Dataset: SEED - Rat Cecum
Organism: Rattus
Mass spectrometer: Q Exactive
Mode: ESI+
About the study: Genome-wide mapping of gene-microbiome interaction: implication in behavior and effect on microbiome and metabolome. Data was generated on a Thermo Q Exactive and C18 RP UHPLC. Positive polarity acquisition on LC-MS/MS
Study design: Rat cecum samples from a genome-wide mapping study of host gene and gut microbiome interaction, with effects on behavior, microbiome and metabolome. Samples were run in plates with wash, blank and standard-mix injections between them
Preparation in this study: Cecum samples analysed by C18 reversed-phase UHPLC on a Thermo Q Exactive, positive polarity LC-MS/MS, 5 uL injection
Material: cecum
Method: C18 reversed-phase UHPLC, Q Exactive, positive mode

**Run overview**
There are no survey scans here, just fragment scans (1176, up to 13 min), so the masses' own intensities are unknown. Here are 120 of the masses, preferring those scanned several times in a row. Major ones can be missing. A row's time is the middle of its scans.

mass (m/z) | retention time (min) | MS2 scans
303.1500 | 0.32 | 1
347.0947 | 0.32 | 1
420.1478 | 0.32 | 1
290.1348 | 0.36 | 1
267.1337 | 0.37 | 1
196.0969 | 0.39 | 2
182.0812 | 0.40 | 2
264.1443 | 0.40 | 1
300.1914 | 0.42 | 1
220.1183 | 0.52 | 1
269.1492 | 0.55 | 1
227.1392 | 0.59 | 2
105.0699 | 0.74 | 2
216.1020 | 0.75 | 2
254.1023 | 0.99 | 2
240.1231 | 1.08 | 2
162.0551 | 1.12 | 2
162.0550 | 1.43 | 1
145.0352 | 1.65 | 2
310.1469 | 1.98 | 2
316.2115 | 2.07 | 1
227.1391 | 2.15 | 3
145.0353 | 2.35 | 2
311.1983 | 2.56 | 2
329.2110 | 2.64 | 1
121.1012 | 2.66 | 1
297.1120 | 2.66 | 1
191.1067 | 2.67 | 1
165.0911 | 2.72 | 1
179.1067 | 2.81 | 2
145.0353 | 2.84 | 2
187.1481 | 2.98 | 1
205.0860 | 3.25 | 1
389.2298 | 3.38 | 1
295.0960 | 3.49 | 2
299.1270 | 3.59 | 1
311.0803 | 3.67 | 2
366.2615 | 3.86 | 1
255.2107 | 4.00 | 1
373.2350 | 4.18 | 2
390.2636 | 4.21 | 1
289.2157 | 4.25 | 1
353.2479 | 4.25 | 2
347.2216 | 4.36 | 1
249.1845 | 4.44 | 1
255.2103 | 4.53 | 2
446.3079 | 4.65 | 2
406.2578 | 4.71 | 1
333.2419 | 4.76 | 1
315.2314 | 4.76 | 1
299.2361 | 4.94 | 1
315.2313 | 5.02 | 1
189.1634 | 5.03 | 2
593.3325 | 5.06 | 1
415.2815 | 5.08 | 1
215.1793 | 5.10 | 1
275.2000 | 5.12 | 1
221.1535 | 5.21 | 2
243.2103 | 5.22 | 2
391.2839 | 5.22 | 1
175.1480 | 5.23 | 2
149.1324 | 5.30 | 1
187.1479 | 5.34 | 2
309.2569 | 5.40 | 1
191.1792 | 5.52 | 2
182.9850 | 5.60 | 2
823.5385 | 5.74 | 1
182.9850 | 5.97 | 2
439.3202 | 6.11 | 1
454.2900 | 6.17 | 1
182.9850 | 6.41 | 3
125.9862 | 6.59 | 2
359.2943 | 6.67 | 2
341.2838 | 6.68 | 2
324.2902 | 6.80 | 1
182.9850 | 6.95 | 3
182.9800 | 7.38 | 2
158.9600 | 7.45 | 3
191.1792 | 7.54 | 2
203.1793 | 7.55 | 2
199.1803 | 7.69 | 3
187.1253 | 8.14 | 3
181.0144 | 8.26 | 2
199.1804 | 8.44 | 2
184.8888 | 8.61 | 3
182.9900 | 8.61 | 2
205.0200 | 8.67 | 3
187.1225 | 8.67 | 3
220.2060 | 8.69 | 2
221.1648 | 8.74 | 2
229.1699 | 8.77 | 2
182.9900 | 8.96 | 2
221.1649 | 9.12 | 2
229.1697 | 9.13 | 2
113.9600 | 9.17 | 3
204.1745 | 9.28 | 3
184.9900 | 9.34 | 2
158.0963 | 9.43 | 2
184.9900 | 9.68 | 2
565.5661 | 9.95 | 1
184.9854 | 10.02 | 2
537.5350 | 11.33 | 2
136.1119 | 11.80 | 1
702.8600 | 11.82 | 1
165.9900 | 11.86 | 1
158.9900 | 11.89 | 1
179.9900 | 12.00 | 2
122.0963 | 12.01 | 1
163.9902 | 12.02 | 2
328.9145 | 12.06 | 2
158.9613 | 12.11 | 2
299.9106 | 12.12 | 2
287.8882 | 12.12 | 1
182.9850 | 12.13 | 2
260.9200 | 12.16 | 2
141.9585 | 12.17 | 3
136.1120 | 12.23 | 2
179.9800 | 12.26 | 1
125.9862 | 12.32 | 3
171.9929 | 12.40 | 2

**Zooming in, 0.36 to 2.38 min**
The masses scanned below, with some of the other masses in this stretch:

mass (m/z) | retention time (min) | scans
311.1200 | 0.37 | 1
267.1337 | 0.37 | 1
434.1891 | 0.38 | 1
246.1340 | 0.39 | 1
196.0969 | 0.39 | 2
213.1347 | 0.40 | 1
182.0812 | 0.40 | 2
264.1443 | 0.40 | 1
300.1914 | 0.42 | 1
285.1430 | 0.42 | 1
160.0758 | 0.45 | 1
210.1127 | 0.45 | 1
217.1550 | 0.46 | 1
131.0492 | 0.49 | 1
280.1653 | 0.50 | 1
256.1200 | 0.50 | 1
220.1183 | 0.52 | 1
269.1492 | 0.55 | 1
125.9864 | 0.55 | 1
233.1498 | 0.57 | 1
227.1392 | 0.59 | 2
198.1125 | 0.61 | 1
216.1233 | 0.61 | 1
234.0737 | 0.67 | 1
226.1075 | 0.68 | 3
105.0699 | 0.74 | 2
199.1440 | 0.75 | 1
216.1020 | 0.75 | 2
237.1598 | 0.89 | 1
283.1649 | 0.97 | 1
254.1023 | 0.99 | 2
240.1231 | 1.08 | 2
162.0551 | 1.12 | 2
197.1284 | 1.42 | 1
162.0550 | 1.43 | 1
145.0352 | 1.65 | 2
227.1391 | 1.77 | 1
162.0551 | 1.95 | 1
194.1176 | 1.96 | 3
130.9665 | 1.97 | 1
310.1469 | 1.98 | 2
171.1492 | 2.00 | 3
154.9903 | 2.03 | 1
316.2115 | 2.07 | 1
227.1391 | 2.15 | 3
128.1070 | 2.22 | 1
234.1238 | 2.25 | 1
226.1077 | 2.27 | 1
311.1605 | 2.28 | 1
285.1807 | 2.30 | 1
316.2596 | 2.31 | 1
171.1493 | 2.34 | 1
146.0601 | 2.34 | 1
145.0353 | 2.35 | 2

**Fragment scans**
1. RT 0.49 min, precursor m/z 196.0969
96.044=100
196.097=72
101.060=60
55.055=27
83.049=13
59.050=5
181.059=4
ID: Composition C10H14NO3+; not identified further. (p = 0.99).
Peak assignments:
- 55.055 C4H7+ loss of C6H7NO3
- 59.050 C3H7O+ loss of C7H7NO2
- 83.049 C5H7O+ loss of C5H7NO2
- 96.044 C5H6NO+ loss of C5H8O2
- 101.060 C5H9O2+ loss of C5H5NO
- 196.097 C10H14NO3+ precursor
Candidates for C10H13NO3 [M+H]+, with the chance of each:
- 5-(4-oxo-1-pyridinyl)pentanoic acid, O=C(O)CCCCn1ccc(=O)cc1: 0.14
- O=C([O-])CCCC[n+]1cccc(O)c1 (in silico): 0.03
- not listed: 0.83

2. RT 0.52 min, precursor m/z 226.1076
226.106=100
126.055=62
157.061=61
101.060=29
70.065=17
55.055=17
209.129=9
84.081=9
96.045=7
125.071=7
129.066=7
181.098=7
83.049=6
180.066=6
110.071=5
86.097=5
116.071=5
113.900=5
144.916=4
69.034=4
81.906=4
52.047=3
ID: Composition C11H16NO4+; not identified further. (p = 0.92).
Peak assignments:
- 55.055 C4H7+ loss of C7H9NO4
- 69.034 C4H5O+ loss of C7H11NO3
- 70.065 C4H8N+ loss of C7H8O4
- 83.049 C5H7O+ loss of C6H9NO3
- 84.081 C5H10N+ loss of C6H6O4
- 86.097 C5H12N+ loss of C6H4O4
- 96.045 C5H6NO+ loss of C6H10O3
- 101.060 C5H9O2+ loss of C6H7NO2
- 116.071 C5H10NO2+ loss of C6H6O2
- 126.055 C6H8NO2+ loss of C5H8O2
- 180.066 C9H10NO3+ loss of C2H6O
- 226.106 C11H16NO4+ precursor
Candidates for C11H15NO4 [M+H]+, with the chance of each:
- 5-(3-hydroxy-2-methyl-4-oxo-1-pyridinyl)pentanoic acid, Cc1c(O)c(=O)ccn1CCCCC(=O)O: 0.27
- not listed: 0.73

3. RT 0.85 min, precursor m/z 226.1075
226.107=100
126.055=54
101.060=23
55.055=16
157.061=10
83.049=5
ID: Tentative composition C11H16NO4+. (p = 0.63).
Peak assignments:
- 55.055 C4H7+ loss of C7H9NO4
- 83.049 C5H7O+ loss of C6H9NO3
- 101.060 C5H9O2+ loss of C6H7NO2
- 126.055 C6H8NO2+ loss of C5H8O2
- 226.107 C11H16NO4+ precursor
Candidates for C11H15NO4 [M+H]+, with the chance of each:
- 5-(3-hydroxy-2-methyl-4-oxo-1-pyridinyl)pentanoic acid, Cc1c(O)c(=O)ccn1CCCCC(=O)O: 0.35
- not listed: 0.65

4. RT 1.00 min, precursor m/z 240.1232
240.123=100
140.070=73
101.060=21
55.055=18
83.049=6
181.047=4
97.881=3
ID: Composition C12H18NO4+; not identified further. (p = 0.99).
Peak assignments:
- 55.055 C4H7+ loss of C8H11NO4
- 83.049 C5H7O+ loss of C7H11NO3
- 101.060 C5H9O2+ loss of C7H9NO2
- 140.070 C7H10NO2+ loss of C5H8O2
- 240.123 C12H18NO4+ precursor
Candidates for C12H17NO4 [M+H]+, with the chance of each:
- CCc1c(O)c(=O)ccn1CCCCC(=O)O (in silico): 0.17
- not listed: 0.83

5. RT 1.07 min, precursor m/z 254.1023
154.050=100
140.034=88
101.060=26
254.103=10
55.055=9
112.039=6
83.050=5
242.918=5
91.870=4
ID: Composition C12H16NO5+; not identified further. (p = 0.99). Likely class: Pyridines and derivatives.
Peak assignments:
- 55.055 C4H7+ loss of C8H9NO5
- 83.050 C5H7O+ loss of C7H9NO4
- 101.060 C5H9O2+ loss of C7H7NO3
- 112.039 C5H6NO2+ loss of C7H10O3
- 140.034 C6H6NO3+ loss of C6H10O2
- 154.050 C7H8NO3+ loss of C5H8O2
- 254.103 C12H16NO5+ precursor

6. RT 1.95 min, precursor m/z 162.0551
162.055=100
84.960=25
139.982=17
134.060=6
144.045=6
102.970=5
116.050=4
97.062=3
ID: Tentative composition C9H8NO2+.

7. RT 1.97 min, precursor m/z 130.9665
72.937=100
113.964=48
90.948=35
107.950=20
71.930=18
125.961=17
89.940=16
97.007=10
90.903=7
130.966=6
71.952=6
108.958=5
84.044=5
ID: Likely inorganic or metal-containing ion. (p = 0.80)

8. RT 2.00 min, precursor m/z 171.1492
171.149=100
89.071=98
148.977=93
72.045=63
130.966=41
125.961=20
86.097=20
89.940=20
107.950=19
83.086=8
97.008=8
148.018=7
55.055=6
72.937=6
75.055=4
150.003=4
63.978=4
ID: [M+H]+ of C9H18N2O; best candidate, uncertain: 3-Cyclohexyl-1,1-dimethylurea, CN(C)C(=O)NC1CCCCC1.

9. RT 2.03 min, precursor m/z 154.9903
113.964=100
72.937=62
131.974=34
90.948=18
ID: Likely inorganic or metal-containing ion. (p = 0.80)

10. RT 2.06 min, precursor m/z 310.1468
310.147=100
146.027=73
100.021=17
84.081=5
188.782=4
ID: Tentative composition C16H24NO3S+. This scan alone may not settle the call. (p = 0.80).
Peak assignments:
- 84.081 C5H10N+
- 100.021 C4H6NS+
- 146.027 C5H8NO2S+ loss of C11H16O
- 310.147 C16H24NO3S+ precursor
Candidates for C16H23NO3S [M+H]+, with the chance of each:
- CCC(C)(C)c1ccc(OCC2NC(C(=O)O)CS2)cc1: 0.24
- Cc1ccc(C(C)(C)C)c(OCC2NC(C(=O)O)CS2)c1: 0.07
- not listed: 0.69

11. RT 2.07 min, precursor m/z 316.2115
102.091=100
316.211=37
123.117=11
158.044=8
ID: Likely formula C16H29NO5 ([M+H]+, ion C16H30NO5+). (p = 0.71).
Peak assignments:
- 102.091 C5H12NO+
- 123.117 C9H15+ loss of C7H15NO5
- 158.044 C6H8NO4+ loss of C10H22O
- 316.211 C16H30NO5+ precursor
Candidates for C16H29NO5 [M+H]+, with the chance of each:
- COC(=O)CCC(=O)OCCN1C(C)(C)CC(O)CC1(C)C: 0.06
- C=C(CC(=O)OC)OOCCN1C(C)(C)CC(O)CC1(C)C: 0.04
- not listed: 0.90

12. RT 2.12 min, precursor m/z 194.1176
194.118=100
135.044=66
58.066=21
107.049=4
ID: [M]+ of C11H16NO2; best candidate, uncertain: (4-carboxyphenyl)methyl-trimethylazanium, C[N+](C)(C)Cc1ccc(C(=O)O)cc1. (p = 0.58).
Peak assignments:
- 58.066 C3H8N+ loss of C8H8O2
- 107.049 C7H7O+ loss of C4H9NO
- 135.044 C8H7O2+ loss of C3H9N
- 194.118 C11H16NO2+ precursor
Candidates for C11H16NO2 [M]+, with the chance of each:
- (4-carboxyphenyl)methyl-trimethylazanium, C[N+](C)(C)Cc1ccc(C(=O)O)cc1: 0.58
- (3-carboxyphenyl)methyl-trimethylazanium, C[N+](C)(C)Cc1cccc(C(=O)O)c1: 0.06
- not listed: 0.36

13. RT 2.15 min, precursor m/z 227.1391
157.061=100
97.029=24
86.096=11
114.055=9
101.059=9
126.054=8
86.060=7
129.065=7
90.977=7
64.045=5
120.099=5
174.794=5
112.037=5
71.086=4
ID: [M+H]+ of C11H18N2O3; best candidate, uncertain: pentobarbital, CCCC(C)C1(CC)C(=O)NC(=O)NC1=O. (p = 0.61).
Peak assignments:
- 71.086 C5H11+ loss of C6H8N2O3
- 86.060 C4H8NO+ loss of C7H11NO2
- 86.096 C5H12N+ loss of C6H7NO3
- 97.029 C5H5O2+ loss of C6H14N2O
- 101.059 C5H9O2+ loss of C6H10N2O
- 114.055 C5H8NO2+ loss of C6H11NO
- 126.054 C6H8NO2+ loss of C5H11NO
- 129.065 C5H9N2O2+ loss of C6H10O
- 157.061 C6H9N2O3+ loss of C5H10
Candidates for C11H18N2O3 [M+H]+, with the chance of each:
- pentobarbital, CCCC(C)C1(CC)C(=O)NC(=O)NC1=O: 0.61
- Amobarbital, CCC1(CCC(C)C)C(=O)N=C(O)NC1=O: 0.14
- 5-ethyl-5-pentan-3-yl-1,3-diazinane-2,4,6-trione, CCC(CC)C1(CC)C(=O)NC(=O)NC1=O: 0.08
- not listed: 0.17

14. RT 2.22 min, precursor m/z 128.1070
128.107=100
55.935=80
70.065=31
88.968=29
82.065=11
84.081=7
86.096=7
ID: Tentative composition C7H14NO+.

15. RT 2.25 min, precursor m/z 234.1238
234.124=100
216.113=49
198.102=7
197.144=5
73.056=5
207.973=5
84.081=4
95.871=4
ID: Likely formula C12H15N3O2 ([M+H]+, ion C12H16N3O2+). This scan alone may not settle the call. (p = 0.73).
Peak assignments:
- 84.081 C5H10N+ loss of C7H6N2O2
- 216.113 C12H14N3O+ loss of H2O
- 234.124 C12H16N3O2+ precursor

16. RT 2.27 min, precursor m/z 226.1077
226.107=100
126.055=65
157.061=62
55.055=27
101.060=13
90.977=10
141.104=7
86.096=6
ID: Tentative composition C11H16NO4+. (p = 0.63).
Peak assignments:
- 55.055 C4H7+ loss of C7H9NO4
- 86.096 C5H12N+ loss of C6H4O4
- 101.060 C5H9O2+ loss of C6H7NO2
- 126.055 C6H8NO2+ loss of C5H8O2
- 226.107 C11H16NO4+ precursor
Candidates for C11H15NO4 [M+H]+, with the chance of each:
- 5-(3-hydroxy-2-methyl-4-oxo-1-pyridinyl)pentanoic acid, Cc1c(O)c(=O)ccn1CCCCC(=O)O: 0.35
- not listed: 0.65

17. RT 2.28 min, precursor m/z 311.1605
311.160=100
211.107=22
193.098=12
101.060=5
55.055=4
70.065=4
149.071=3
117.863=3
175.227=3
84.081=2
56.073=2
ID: Likely formula C15H22N2O5 ([M+H]+, ion C15H23N2O5+). This scan alone may not settle the call. (p = 0.71).
Peak assignments:
- 55.055 C4H7+
- 70.065 C4H8N+
- 84.081 C5H10N+
- 101.060 C5H9O2+
- 149.071 C8H9N2O+ loss of C7H14O4
- 193.098 C10H13N2O2+ loss of C5H10O3
- 211.107 C10H15N2O3+ loss of C5H8O2
- 311.160 C15H23N2O5+ precursor

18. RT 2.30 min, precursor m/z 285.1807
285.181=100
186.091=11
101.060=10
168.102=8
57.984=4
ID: Likely formula C14H24N2O4 ([M+H]+, ion C14H25N2O4+). This scan alone may not settle the call. (p = 0.76).
Peak assignments:
- 101.060 C5H9O2+ loss of C9H16N2O2
- 168.102 C9H14NO2+ loss of C5H11NO2
- 186.091 C12H12NO+
- 285.181 C14H25N2O4+ precursor

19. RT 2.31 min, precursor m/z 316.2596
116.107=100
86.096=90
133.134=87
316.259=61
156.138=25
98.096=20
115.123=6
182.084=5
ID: Ranked ion formulas (unconfirmed): C16H34N3O3+, score 0.71. Top candidate: [M+H]+ of C16H33N3O3. Under C16H34N3O3+: fragments: 156.138 C9H18NO+, 133.134 C6H17N2O+, 116.107 C6H14NO+, 115.123 C6H15N2+, 98.096 C6H12N+, 86.096 C5H12N+.

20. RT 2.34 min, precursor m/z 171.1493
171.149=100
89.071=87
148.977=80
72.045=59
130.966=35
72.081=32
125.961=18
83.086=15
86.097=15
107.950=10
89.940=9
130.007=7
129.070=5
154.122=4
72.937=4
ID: [M+H]+ of C9H18N2O; best candidate, uncertain: 3-Cyclohexyl-1,1-dimethylurea, CN(C)C(=O)NC1CCCCC1. (p = 0.59).
Peak assignments:
- 72.045 C3H6NO+ loss of C6H13N
- 72.081 C4H10N+ loss of C5H9NO
- 83.086 C6H11+ loss of C3H8N2O
- 86.097 C5H12N+ loss of C4H7NO
- 89.071 C3H9N2O+ loss of C6H10
- 154.122 C9H16NO+ loss of NH3
- 171.149 C9H19N2O+ precursor
Candidates for C9H18N2O [M+H]+, with the chance of each:
- 3-Cyclohexyl-1,1-dimethylurea, CN(C)C(=O)NC1CCCCC1: 0.59
- not listed: 0.41

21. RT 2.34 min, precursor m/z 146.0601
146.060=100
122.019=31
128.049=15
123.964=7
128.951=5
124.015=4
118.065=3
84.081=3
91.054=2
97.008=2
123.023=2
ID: Composition C9H8NO+; not identified further.

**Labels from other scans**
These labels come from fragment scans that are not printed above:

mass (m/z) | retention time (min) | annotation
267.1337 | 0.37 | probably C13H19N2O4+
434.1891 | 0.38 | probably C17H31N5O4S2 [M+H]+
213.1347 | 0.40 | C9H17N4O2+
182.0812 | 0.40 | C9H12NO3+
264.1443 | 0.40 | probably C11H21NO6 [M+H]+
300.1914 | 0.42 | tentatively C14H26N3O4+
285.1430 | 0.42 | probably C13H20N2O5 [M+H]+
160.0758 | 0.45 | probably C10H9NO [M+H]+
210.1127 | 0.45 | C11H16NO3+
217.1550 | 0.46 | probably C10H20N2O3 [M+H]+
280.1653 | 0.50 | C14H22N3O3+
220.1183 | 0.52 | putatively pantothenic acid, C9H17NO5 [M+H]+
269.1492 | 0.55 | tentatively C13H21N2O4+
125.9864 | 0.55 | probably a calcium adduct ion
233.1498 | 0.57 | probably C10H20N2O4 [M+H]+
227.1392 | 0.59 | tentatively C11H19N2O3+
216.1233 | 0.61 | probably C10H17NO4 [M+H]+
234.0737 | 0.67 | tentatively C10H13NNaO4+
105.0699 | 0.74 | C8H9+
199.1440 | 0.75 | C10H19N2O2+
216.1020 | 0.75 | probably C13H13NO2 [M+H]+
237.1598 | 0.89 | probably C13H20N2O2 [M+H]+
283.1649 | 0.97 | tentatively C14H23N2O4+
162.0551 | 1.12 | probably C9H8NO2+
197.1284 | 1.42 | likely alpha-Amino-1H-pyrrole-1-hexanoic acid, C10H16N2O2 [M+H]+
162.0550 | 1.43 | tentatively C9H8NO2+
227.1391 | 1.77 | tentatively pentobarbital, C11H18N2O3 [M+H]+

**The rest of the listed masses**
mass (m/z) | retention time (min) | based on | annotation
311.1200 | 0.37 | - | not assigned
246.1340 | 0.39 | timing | probably [M+H-H2O]+ of the molecule that gives 264.1443 (C11H21NO6)
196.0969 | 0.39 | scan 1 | C10H14NO3+
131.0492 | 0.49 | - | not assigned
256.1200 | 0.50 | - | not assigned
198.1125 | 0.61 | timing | probably [M+H-H2O]+ of the molecule that gives 216.1233 (C10H17NO4)
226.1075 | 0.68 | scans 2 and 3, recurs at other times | C11H16NO4+ (perhaps background, or a peak's tail)
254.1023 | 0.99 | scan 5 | C12H16NO5+
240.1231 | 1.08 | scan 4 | C12H18NO4+
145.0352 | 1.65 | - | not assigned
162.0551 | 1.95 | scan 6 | tentatively C9H8NO2+
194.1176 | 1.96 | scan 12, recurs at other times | tentatively (4-carboxyphenyl)methyl-trimethylazanium, C11H16NO2 [M]+, usually a lab contaminant (perhaps background, or a peak's tail)
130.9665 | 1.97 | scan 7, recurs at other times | probably an inorganic or metal-containing ion (perhaps background, or a peak's tail)
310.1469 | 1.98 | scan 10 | tentatively C16H24NO3S+
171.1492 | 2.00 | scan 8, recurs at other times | tentatively 3-Cyclohexyl-1,1-dimethylurea, C9H18N2O [M+H]+ (perhaps background, or a peak's tail)
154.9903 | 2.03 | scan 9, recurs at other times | probably an inorganic or metal-containing ion (perhaps background, or a peak's tail)
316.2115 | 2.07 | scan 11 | probably C16H29NO5 [M+H]+
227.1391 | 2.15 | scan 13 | tentatively pentobarbital, C11H18N2O3 [M+H]+
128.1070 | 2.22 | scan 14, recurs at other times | tentatively C7H14NO+ (perhaps background, or a peak's tail)
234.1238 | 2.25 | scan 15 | probably C12H15N3O2 [M+H]+
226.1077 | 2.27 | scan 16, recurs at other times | tentatively C11H16NO4+ (perhaps background, or a peak's tail)
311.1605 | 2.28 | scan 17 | probably C15H22N2O5 [M+H]+
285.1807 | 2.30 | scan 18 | probably C14H24N2O4 [M+H]+
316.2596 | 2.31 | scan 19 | not assigned
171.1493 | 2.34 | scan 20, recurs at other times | tentatively 3-Cyclohexyl-1,1-dimethylurea, C9H18N2O [M+H]+ (perhaps background, or a peak's tail)
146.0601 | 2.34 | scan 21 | probably C9H8NO+
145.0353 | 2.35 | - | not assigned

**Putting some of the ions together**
- At 0.40 min, 2 masses probably come from one molecule, C11H21NO6: 264.1443 [M+H]+ and 246.1340 [M+H-H2O]+.
- At 0.61 min, 2 masses probably come from one molecule, C10H17NO4: 216.1233 [M+H]+ and 198.1125 [M+H-H2O]+.